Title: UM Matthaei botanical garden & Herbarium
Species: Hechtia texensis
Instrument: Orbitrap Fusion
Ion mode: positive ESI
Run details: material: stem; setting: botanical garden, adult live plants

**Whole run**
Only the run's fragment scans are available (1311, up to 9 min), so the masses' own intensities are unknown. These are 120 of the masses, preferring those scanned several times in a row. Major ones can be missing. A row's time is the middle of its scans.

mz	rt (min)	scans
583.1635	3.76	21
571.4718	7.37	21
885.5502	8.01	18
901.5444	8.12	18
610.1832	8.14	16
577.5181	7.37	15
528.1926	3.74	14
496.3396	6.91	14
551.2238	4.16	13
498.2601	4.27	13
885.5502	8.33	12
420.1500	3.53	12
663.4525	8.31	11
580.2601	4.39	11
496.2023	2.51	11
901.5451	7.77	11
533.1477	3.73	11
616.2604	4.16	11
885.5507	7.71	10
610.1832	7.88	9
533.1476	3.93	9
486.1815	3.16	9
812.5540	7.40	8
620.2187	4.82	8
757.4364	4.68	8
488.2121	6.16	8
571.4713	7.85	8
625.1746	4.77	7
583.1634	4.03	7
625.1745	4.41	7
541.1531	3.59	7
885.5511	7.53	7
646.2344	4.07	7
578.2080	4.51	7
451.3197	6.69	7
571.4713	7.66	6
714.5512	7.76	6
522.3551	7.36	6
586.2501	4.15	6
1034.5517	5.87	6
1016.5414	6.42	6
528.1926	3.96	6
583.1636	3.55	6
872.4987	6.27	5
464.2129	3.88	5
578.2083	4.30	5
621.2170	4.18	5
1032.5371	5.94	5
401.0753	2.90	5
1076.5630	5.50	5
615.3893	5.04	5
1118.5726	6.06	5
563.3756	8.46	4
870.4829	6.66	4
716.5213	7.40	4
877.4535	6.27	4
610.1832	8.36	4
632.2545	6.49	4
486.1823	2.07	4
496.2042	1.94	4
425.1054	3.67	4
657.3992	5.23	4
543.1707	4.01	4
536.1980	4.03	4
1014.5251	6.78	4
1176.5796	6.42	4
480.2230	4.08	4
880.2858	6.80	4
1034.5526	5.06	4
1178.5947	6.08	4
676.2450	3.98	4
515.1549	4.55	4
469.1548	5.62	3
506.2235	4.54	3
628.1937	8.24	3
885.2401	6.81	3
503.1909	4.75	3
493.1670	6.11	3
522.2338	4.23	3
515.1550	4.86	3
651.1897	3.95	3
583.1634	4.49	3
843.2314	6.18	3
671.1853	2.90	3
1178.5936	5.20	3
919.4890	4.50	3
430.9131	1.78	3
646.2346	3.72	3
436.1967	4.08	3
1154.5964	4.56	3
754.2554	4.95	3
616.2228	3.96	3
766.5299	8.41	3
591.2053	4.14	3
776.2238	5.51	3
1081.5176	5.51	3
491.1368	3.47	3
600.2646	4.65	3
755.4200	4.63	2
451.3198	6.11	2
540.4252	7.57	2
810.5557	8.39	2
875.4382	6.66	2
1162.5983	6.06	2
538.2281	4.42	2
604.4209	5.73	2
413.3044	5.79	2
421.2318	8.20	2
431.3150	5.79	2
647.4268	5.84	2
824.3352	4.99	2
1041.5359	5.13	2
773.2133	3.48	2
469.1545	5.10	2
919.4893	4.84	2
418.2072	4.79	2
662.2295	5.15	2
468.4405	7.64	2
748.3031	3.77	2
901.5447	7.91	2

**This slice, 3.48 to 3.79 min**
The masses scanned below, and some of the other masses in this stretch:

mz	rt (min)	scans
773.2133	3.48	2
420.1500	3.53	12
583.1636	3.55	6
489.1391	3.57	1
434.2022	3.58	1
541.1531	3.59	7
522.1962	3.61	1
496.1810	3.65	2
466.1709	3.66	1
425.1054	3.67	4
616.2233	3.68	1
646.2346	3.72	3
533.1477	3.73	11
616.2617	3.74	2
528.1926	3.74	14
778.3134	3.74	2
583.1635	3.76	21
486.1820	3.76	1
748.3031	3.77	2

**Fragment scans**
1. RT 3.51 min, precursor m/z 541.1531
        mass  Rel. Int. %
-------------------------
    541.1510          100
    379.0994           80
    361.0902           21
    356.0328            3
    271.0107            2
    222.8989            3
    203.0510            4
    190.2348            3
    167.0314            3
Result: [M+Na]+ of C22H30O14; probably Sibiricose A5, COc1cc(C=CC(=O)OC2C(O)C(CO)OC2(CO)OC2OC(CO)C(O)C(O)C2O)ccc1O or a near isomer. Likely class: Cinnamic acids and derivatives.
Candidates for C22H30O14 [M+Na]+, with the chance of each: 0.08 Sibiricose A5, COc1cc(C=CC(=O)OC2C(O)C(CO)OC2(CO)OC2OC(CO)C(O)C(O)C2O)ccc1O; 0.04 COc1cc(C=CC(=O)OCC2OC(CO)(OC3OC(CO)C(O)C(O)C3O)C(O)C2O)ccc1O; 0.88 none of these
Peak assignments: m/z 361.0902 C16H18NaO8+; m/z 379.0994 C16H20NaO9+; m/z 541.1510 precursor

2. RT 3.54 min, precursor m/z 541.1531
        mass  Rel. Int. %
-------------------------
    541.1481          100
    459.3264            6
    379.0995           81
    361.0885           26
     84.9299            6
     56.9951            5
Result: Losses from the precursor: C6H10O5 to 379.0995, C6H12O6 to 361.0885. Formula candidates: C22H30NaO14+ 0.63. Top candidate: [M+Na]+ of C22H30O14. Assuming C22H30NaO14+: assigned product ions: 379.0995 C16H20NaO9+, 361.0885 C16H18NaO8+, 56.9951 H2NaO2+.

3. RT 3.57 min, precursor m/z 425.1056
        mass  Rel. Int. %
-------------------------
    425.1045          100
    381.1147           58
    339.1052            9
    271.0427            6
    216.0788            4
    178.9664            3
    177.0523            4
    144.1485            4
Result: C17H22NaO11+; most likely C17H22O11 as [M+Na]+. No structure assigned.
Candidates for C17H22O11 [M+Na]+, with the chance of each: 0.11 O=C(O)CC(=O)OCC1OC(Oc2ccc(CCO)cc2O)C(O)C(O)C1O (in silico); 0.03 O=C(O)CC(=O)OCC1OC(Oc2cc(CCO)ccc2O)C(O)C(O)C1O (in silico); 0.86 none of these
Peak assignments: m/z 177.0523 C8H10NaO3+; m/z 271.0427 C9H12NaO8+; m/z 339.1052 C14H20NaO8+ (loss of C3H2O3); m/z 381.1147 C16H22NaO9+ (loss of CO2); m/z 425.1045 precursor

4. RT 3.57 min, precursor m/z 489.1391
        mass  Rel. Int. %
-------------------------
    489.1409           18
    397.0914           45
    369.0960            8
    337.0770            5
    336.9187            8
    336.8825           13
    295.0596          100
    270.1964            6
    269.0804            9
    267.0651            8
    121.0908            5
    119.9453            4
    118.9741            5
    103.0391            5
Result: C24H25O11+; most likely C24H24O11 as [M+H]+. No structure assigned.
Peak assignments: m/z 103.0391 C4H7O3+; m/z 267.0651 C16H11O4+; m/z 269.0804 C16H13O4+; m/z 295.0596 C17H11O5+; m/z 337.0770 C12H17O11+; m/z 369.0960 C20H17O7+; m/z 397.0914 C21H17O8+ (loss of C3H8O3); m/z 489.1409 precursor

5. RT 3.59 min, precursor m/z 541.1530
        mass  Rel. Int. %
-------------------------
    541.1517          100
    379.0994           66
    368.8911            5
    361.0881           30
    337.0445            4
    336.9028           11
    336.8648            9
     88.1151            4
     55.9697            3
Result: Composition C22H30NaO14+; not identified further. A better scan would help confirm this.
Candidates for C22H30O14 [M+Na]+, with the chance of each: 0.23 Sibiricose A5, COc1cc(C=CC(=O)OC2C(O)C(CO)OC2(CO)OC2OC(CO)C(O)C(O)C2O)ccc1O; 0.10 Arillatose B, COc1cc(C=CC(=O)OCC2OC(OC3(CO)OC(CO)C(O)C3O)C(O)C(O)C2O)ccc1O; 0.03 COc1cc(C=CC(=O)OC2OC(CO)C(O)C(OC3OC(CO)C(O)C(O)C3O)C2O)ccc1O; 0.64 none of these
Peak assignments: m/z 361.0881 C16H18NaO8+; m/z 379.0994 C16H20NaO9+; m/z 541.1517 precursor

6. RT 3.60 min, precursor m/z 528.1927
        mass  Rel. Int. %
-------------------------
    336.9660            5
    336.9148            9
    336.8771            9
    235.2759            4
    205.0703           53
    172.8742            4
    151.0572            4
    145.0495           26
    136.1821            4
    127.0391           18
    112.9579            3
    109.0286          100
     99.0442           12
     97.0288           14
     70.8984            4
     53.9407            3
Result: Tentatively CC(=O)OCC1OC(OC2(COC(C)=O)OC(CO)C(O)C2O)C(OC(C)=O)C(OC(C)=O)C1O or a related isomer (C20H30O15, [M+NH4]+). Likely class: Carboxylic acids and derivatives.
Candidates for C20H30O15 [M+NH4]+, with the chance of each: 0.22 CC(=O)OCC1OC(OC2(COC(C)=O)OC(CO)C(O)C2O)C(OC(C)=O)C(OC(C)=O)C1O; 0.05 CC(=O)OC1C(OC2(CO)OC(CO)C(OC(C)=O)C2OC(C)=O)OC(CO)C(O)C1OC(C)=O; 0.04 CC(=O)OCC1OC(OC2OC(COC(C)=O)C(OC(C)=O)C(OC(C)=O)C2O)C(O)C(O)C1O; 0.69 none of these
Peak assignments: m/z 97.0288 C5H5O2+; m/z 99.0442 C5H7O2+; m/z 109.0286 C6H5O2+; m/z 127.0391 C6H7O3+; m/z 145.0495 C6H9O4+; m/z 205.0703 C8H13O6+

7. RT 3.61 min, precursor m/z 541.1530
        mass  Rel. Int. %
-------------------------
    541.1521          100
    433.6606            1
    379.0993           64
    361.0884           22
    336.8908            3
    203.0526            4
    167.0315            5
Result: [M+Na]+ of C22H30O14; probably Sibiricose A5, COc1cc(C=CC(=O)OC2C(O)C(CO)OC2(CO)OC2OC(CO)C(O)C(O)C2O)ccc1O or a near isomer. Likely class: Cinnamic acids and derivatives.
Candidates for C22H30O14 [M+Na]+, with the chance of each: 0.08 Sibiricose A5, COc1cc(C=CC(=O)OC2C(O)C(CO)OC2(CO)OC2OC(CO)C(O)C(O)C2O)ccc1O; 0.04 COc1cc(C=CC(=O)OCC2OC(CO)(OC3OC(CO)C(O)C(O)C3O)C(O)C2O)ccc1O; 0.88 none of these
Peak assignments: m/z 167.0315 C6H8NaO4+; m/z 203.0526 C6H12NaO6+; m/z 361.0884 C16H18NaO8+; m/z 379.0993 C16H20NaO9+; m/z 541.1521 precursor

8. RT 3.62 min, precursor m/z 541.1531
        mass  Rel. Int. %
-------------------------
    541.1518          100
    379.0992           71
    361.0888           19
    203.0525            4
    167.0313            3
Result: [M+Na]+ of C22H30O14; probably Sibiricose A5, COc1cc(C=CC(=O)OC2C(O)C(CO)OC2(CO)OC2OC(CO)C(O)C(O)C2O)ccc1O or a near isomer. Likely class: Cinnamic acids and derivatives.
Candidates for C22H30O14 [M+Na]+, with the chance of each: 0.08 Sibiricose A5, COc1cc(C=CC(=O)OC2C(O)C(CO)OC2(CO)OC2OC(CO)C(O)C(O)C2O)ccc1O; 0.04 COc1cc(C=CC(=O)OCC2OC(CO)(OC3OC(CO)C(O)C(O)C3O)C(O)C2O)ccc1O; 0.88 none of these
Peak assignments: m/z 167.0313 C6H8NaO4+; m/z 203.0525 C6H12NaO6+; m/z 361.0888 C16H18NaO8+; m/z 379.0992 C16H20NaO9+; m/z 541.1518 precursor

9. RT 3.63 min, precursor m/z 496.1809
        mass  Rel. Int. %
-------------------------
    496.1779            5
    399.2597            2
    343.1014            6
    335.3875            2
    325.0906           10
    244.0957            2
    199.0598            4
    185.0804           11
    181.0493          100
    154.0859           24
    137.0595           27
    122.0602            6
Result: C23H30NO11+; most likely C23H29NO11 as [M+H]+. No structure assigned.
Candidates for C23H29NO11 [M+H]+, with the chance of each: 0.17 COc1cc(C(=O)OCC2OC(Oc3cc(CCN)ccc3O)C(O)C(O)C2O)cc(OC)c1O (in silico); 0.83 none of these
Peak assignments: m/z 122.0602 C7H8NO+; m/z 137.0595 C8H9O2+; m/z 154.0859 C8H12NO2+; m/z 181.0493 C9H9O4+; m/z 185.0804 C9H13O4+; m/z 199.0598 C9H11O5+; m/z 325.0906 C15H17O8+; m/z 343.1014 C15H19O9+; m/z 496.1779 precursor

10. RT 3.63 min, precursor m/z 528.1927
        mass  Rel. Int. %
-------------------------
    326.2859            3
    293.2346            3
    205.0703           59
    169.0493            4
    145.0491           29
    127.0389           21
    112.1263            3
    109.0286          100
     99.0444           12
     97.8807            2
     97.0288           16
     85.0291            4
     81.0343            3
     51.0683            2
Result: Tentatively CC(=O)OCC1OC(OC2(COC(C)=O)OC(CO)C(O)C2O)C(OC(C)=O)C(OC(C)=O)C1O or a related isomer (C20H30O15, [M+NH4]+). Likely class: Carboxylic acids and derivatives.
Candidates for C20H30O15 [M+NH4]+, with the chance of each: 0.22 CC(=O)OCC1OC(OC2(COC(C)=O)OC(CO)C(O)C2O)C(OC(C)=O)C(OC(C)=O)C1O; 0.05 CC(=O)OC1C(OC2(CO)OC(CO)C(OC(C)=O)C2OC(C)=O)OC(CO)C(O)C1OC(C)=O; 0.04 CC(=O)OCC1OC(OC2OC(COC(C)=O)C(OC(C)=O)C(OC(C)=O)C2O)C(O)C(O)C1O; 0.69 none of these
Peak assignments: m/z 97.0288 C5H5O2+; m/z 99.0444 C5H7O2+; m/z 109.0286 C6H5O2+; m/z 127.0389 C6H7O3+; m/z 145.0491 C6H9O4+; m/z 169.0493 C8H9O4+; m/z 205.0703 C8H13O6+

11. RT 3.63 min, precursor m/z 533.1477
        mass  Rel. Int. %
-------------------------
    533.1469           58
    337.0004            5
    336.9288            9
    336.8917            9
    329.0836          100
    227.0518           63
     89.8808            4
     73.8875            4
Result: Appears at about the same time as scan 6, and the two masses fit one molecule, C20H30O15, as [M+NH4]+ there and [M+Na]+ here. Tentatively CC(=O)OCC1OC(OC2(COC(C)=O)OC(CO)C(O)C2O)C(OC(C)=O)C(OC(C)=O)C1O or a related isomer (C20H30O15, [M+Na]+).
Candidates for C20H30O15 [M+Na]+, with the chance of each: 0.13 CC(=O)OCC1OC(OC2(COC(C)=O)OC(CO)C(O)C2O)C(OC(C)=O)C(OC(C)=O)C1O; 0.12 CC(=O)OCC1OC(OC2(COC(C)=O)OC(CO)C(O)C2O)C(OC(C)=O)C(O)C1OC(C)=O; 0.75 none of these
Peak assignments: m/z 227.0518 C8H12NaO6+; m/z 329.0836 C12H18NaO9+; m/z 337.0004 C8H10NaO13+; m/z 533.1469 precursor

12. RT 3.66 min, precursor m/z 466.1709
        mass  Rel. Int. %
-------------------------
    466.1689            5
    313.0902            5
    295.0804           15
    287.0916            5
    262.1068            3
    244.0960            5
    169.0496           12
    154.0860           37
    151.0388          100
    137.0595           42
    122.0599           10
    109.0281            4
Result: Composition C22H28NO10+; not identified further.
Peak assignments: m/z 137.0595 C8H9O2+; m/z 151.0388 C8H7O3+; m/z 154.0860 C8H12NO2+; m/z 169.0496 C8H9O4+; m/z 244.0960 C14H14NO3+; m/z 287.0916 C16H15O5+; m/z 295.0804 C14H15O7+; m/z 466.1689 precursor

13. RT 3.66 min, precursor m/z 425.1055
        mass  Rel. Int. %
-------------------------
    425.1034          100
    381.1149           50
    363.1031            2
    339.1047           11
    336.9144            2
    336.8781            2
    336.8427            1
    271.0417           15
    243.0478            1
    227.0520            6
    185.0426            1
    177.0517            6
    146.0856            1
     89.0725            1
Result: C17H22NaO11+; most likely C17H22O11 as [M+Na]+. No structure assigned.
Candidates for C17H22O11 [M+Na]+, with the chance of each: 0.11 O=C(O)CC(=O)OCC1OC(Oc2ccc(CCO)cc2O)C(O)C(O)C1O (in silico); 0.03 O=C(O)CC(=O)OCC1OC(Oc2cc(CCO)ccc2O)C(O)C(O)C1O (in silico); 0.86 none of these
Peak assignments: m/z 177.0517 C8H10NaO3+; m/z 227.0520 C8H12NaO6+; m/z 271.0417 C9H12NaO8+; m/z 339.1047 C14H20NaO8+ (loss of C3H2O3); m/z 381.1149 C16H22NaO9+ (loss of CO2); m/z 425.1034 precursor

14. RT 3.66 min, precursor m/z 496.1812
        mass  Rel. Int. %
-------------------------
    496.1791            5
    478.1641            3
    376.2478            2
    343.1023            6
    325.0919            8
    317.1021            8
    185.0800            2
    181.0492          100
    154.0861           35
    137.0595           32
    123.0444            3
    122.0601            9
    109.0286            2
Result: Composition C23H30NO11+; not identified further. Likely class: Tannins.
Peak assignments: m/z 122.0601 C7H8NO+; m/z 137.0595 C8H9O2+; m/z 154.0861 C8H12NO2+; m/z 181.0492 C9H9O4+; m/z 317.1021 C17H17O6+; m/z 325.0919 C15H17O8+; m/z 343.1023 C15H19O9+; m/z 496.1791 precursor

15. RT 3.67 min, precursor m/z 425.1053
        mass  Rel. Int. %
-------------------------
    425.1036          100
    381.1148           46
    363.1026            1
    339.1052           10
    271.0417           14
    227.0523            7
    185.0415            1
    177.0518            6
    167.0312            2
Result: C17H22NaO11+; most likely C17H22O11 as [M+Na]+. No structure assigned.
Candidates for C17H22O11 [M+Na]+, with the chance of each: 0.11 O=C(O)CC(=O)OCC1OC(Oc2ccc(CCO)cc2O)C(O)C(O)C1O (in silico); 0.03 O=C(O)CC(=O)OCC1OC(Oc2cc(CCO)ccc2O)C(O)C(O)C1O (in silico); 0.86 none of these
Peak assignments: m/z 177.0518 C8H10NaO3+; m/z 227.0523 C8H12NaO6+; m/z 271.0417 C9H12NaO8+; m/z 339.1052 C14H20NaO8+ (loss of C3H2O3); m/z 381.1148 C16H22NaO9+ (loss of CO2); m/z 425.1036 precursor

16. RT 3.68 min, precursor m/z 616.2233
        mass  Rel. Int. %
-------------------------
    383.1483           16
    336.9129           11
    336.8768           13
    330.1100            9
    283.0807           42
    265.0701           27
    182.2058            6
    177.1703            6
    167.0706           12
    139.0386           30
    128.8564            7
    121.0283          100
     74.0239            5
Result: C27H38NO15+; most likely C27H34O15 as [M+NH4]+. No structure assigned.
Peak assignments: m/z 121.0283 C7H5O2+; m/z 139.0386 C7H7O3+; m/z 167.0706 C9H11O3+; m/z 265.0701 C13H13O6+; m/z 283.0807 C13H15O7+

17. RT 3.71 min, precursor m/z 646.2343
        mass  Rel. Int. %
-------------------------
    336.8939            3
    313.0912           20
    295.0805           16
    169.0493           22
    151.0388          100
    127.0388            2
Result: C28H40NO16+; most likely C28H36O16 as [M+NH4]+. No structure assigned. Likely class: Tannins.
Peak assignments: m/z 151.0388 C8H7O3+; m/z 169.0493 C8H9O4+; m/z 295.0805 C14H15O7+; m/z 313.0912 C14H17O8+

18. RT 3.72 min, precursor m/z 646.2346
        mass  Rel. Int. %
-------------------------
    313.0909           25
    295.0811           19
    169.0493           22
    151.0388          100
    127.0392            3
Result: C28H40NO16+; most likely C28H36O16 as [M+NH4]+. No structure assigned. Likely class: Tannins.
Peak assignments: m/z 151.0388 C8H7O3+; m/z 169.0493 C8H9O4+; m/z 295.0811 C14H15O7+; m/z 313.0909 C14H17O8+

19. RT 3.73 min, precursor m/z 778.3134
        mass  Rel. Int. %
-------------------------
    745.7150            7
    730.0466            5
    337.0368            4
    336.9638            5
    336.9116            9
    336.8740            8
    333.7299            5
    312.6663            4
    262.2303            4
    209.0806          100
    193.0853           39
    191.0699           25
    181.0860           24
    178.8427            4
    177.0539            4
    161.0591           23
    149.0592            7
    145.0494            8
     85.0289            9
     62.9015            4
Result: C34H52NO19+; most likely C34H48O19 as [M+NH4]+. No structure assigned.
Peak assignments: m/z 85.0289 C4H5O2+; m/z 145.0494 C6H9O4+; m/z 149.0592 C9H9O2+; m/z 161.0591 C10H9O2+; m/z 177.0539 C10H9O3+; m/z 181.0860 C10H13O3+; m/z 191.0699 C11H11O3+; m/z 193.0853 C11H13O3+; m/z 209.0806 C11H13O4+

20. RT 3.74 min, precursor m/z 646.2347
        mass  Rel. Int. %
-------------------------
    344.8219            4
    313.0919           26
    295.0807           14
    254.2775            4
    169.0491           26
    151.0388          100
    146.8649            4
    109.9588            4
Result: C28H40NO16+; most likely C28H36O16 as [M+NH4]+. No structure assigned. Likely class: Tannins.
Peak assignments: m/z 151.0388 C8H7O3+; m/z 169.0491 C8H9O4+; m/z 295.0807 C14H15O7+; m/z 313.0919 C14H17O8+

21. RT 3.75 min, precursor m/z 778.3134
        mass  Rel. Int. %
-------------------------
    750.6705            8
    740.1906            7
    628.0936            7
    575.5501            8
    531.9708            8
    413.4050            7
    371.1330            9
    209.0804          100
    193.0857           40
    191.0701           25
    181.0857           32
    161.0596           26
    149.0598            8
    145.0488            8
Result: C34H52NO19+; most likely C34H48O19 as [M+NH4]+. No structure assigned.
Peak assignments: m/z 145.0488 C6H9O4+; m/z 149.0598 C9H9O2+; m/z 161.0596 C10H9O2+; m/z 181.0857 C10H13O3+; m/z 191.0701 C11H11O3+; m/z 193.0857 C11H13O3+; m/z 209.0804 C11H13O4+; m/z 371.1330 C17H23O9+

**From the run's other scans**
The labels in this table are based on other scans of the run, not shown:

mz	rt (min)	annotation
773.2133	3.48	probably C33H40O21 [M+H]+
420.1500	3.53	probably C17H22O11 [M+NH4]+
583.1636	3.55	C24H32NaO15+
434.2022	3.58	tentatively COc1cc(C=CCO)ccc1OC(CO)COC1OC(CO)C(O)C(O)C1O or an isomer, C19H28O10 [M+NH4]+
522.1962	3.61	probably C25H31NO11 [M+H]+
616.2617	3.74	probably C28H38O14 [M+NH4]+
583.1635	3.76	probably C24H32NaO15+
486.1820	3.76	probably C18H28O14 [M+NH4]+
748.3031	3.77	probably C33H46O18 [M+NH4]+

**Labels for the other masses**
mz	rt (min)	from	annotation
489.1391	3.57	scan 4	probably C24H24O11 [M+H]+
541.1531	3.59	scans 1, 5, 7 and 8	likely Sibiricose A5 or an isomer, C22H30O14 [M+Na]+
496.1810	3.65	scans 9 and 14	probably C23H29NO11 [M+H]+
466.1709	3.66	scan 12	C22H28NO10+
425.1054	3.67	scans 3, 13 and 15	probably C17H22O11 [M+Na]+
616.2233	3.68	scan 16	probably C27H34O15 [M+NH4]+
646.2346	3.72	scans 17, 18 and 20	probably C28H36O16 [M+NH4]+
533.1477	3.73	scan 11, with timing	probably [M+Na]+ of the molecule that gives 528.1926 (C20H30O15)
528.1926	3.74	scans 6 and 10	tentatively CC(=O)OCC1OC(OC2(COC(C)=O)OC(CO)C(O)C2O)C(OC(C)=O)C(OC(C)=O)C1O or an isomer, C20H30O15 [M+NH4]+
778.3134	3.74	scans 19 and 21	probably C34H48O19 [M+NH4]+

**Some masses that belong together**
- At 3.74 min, 2 masses probably come from one molecule, tentatively CC(=O)OCC1OC(OC2(COC(C)=O)OC(CO)C(O)C2O)C(OC(C)=O)C(OC(C)=O)C1O or an isomer (C20H30O15): 528.1926 [M+NH4]+ and 533.1477 [M+Na]+.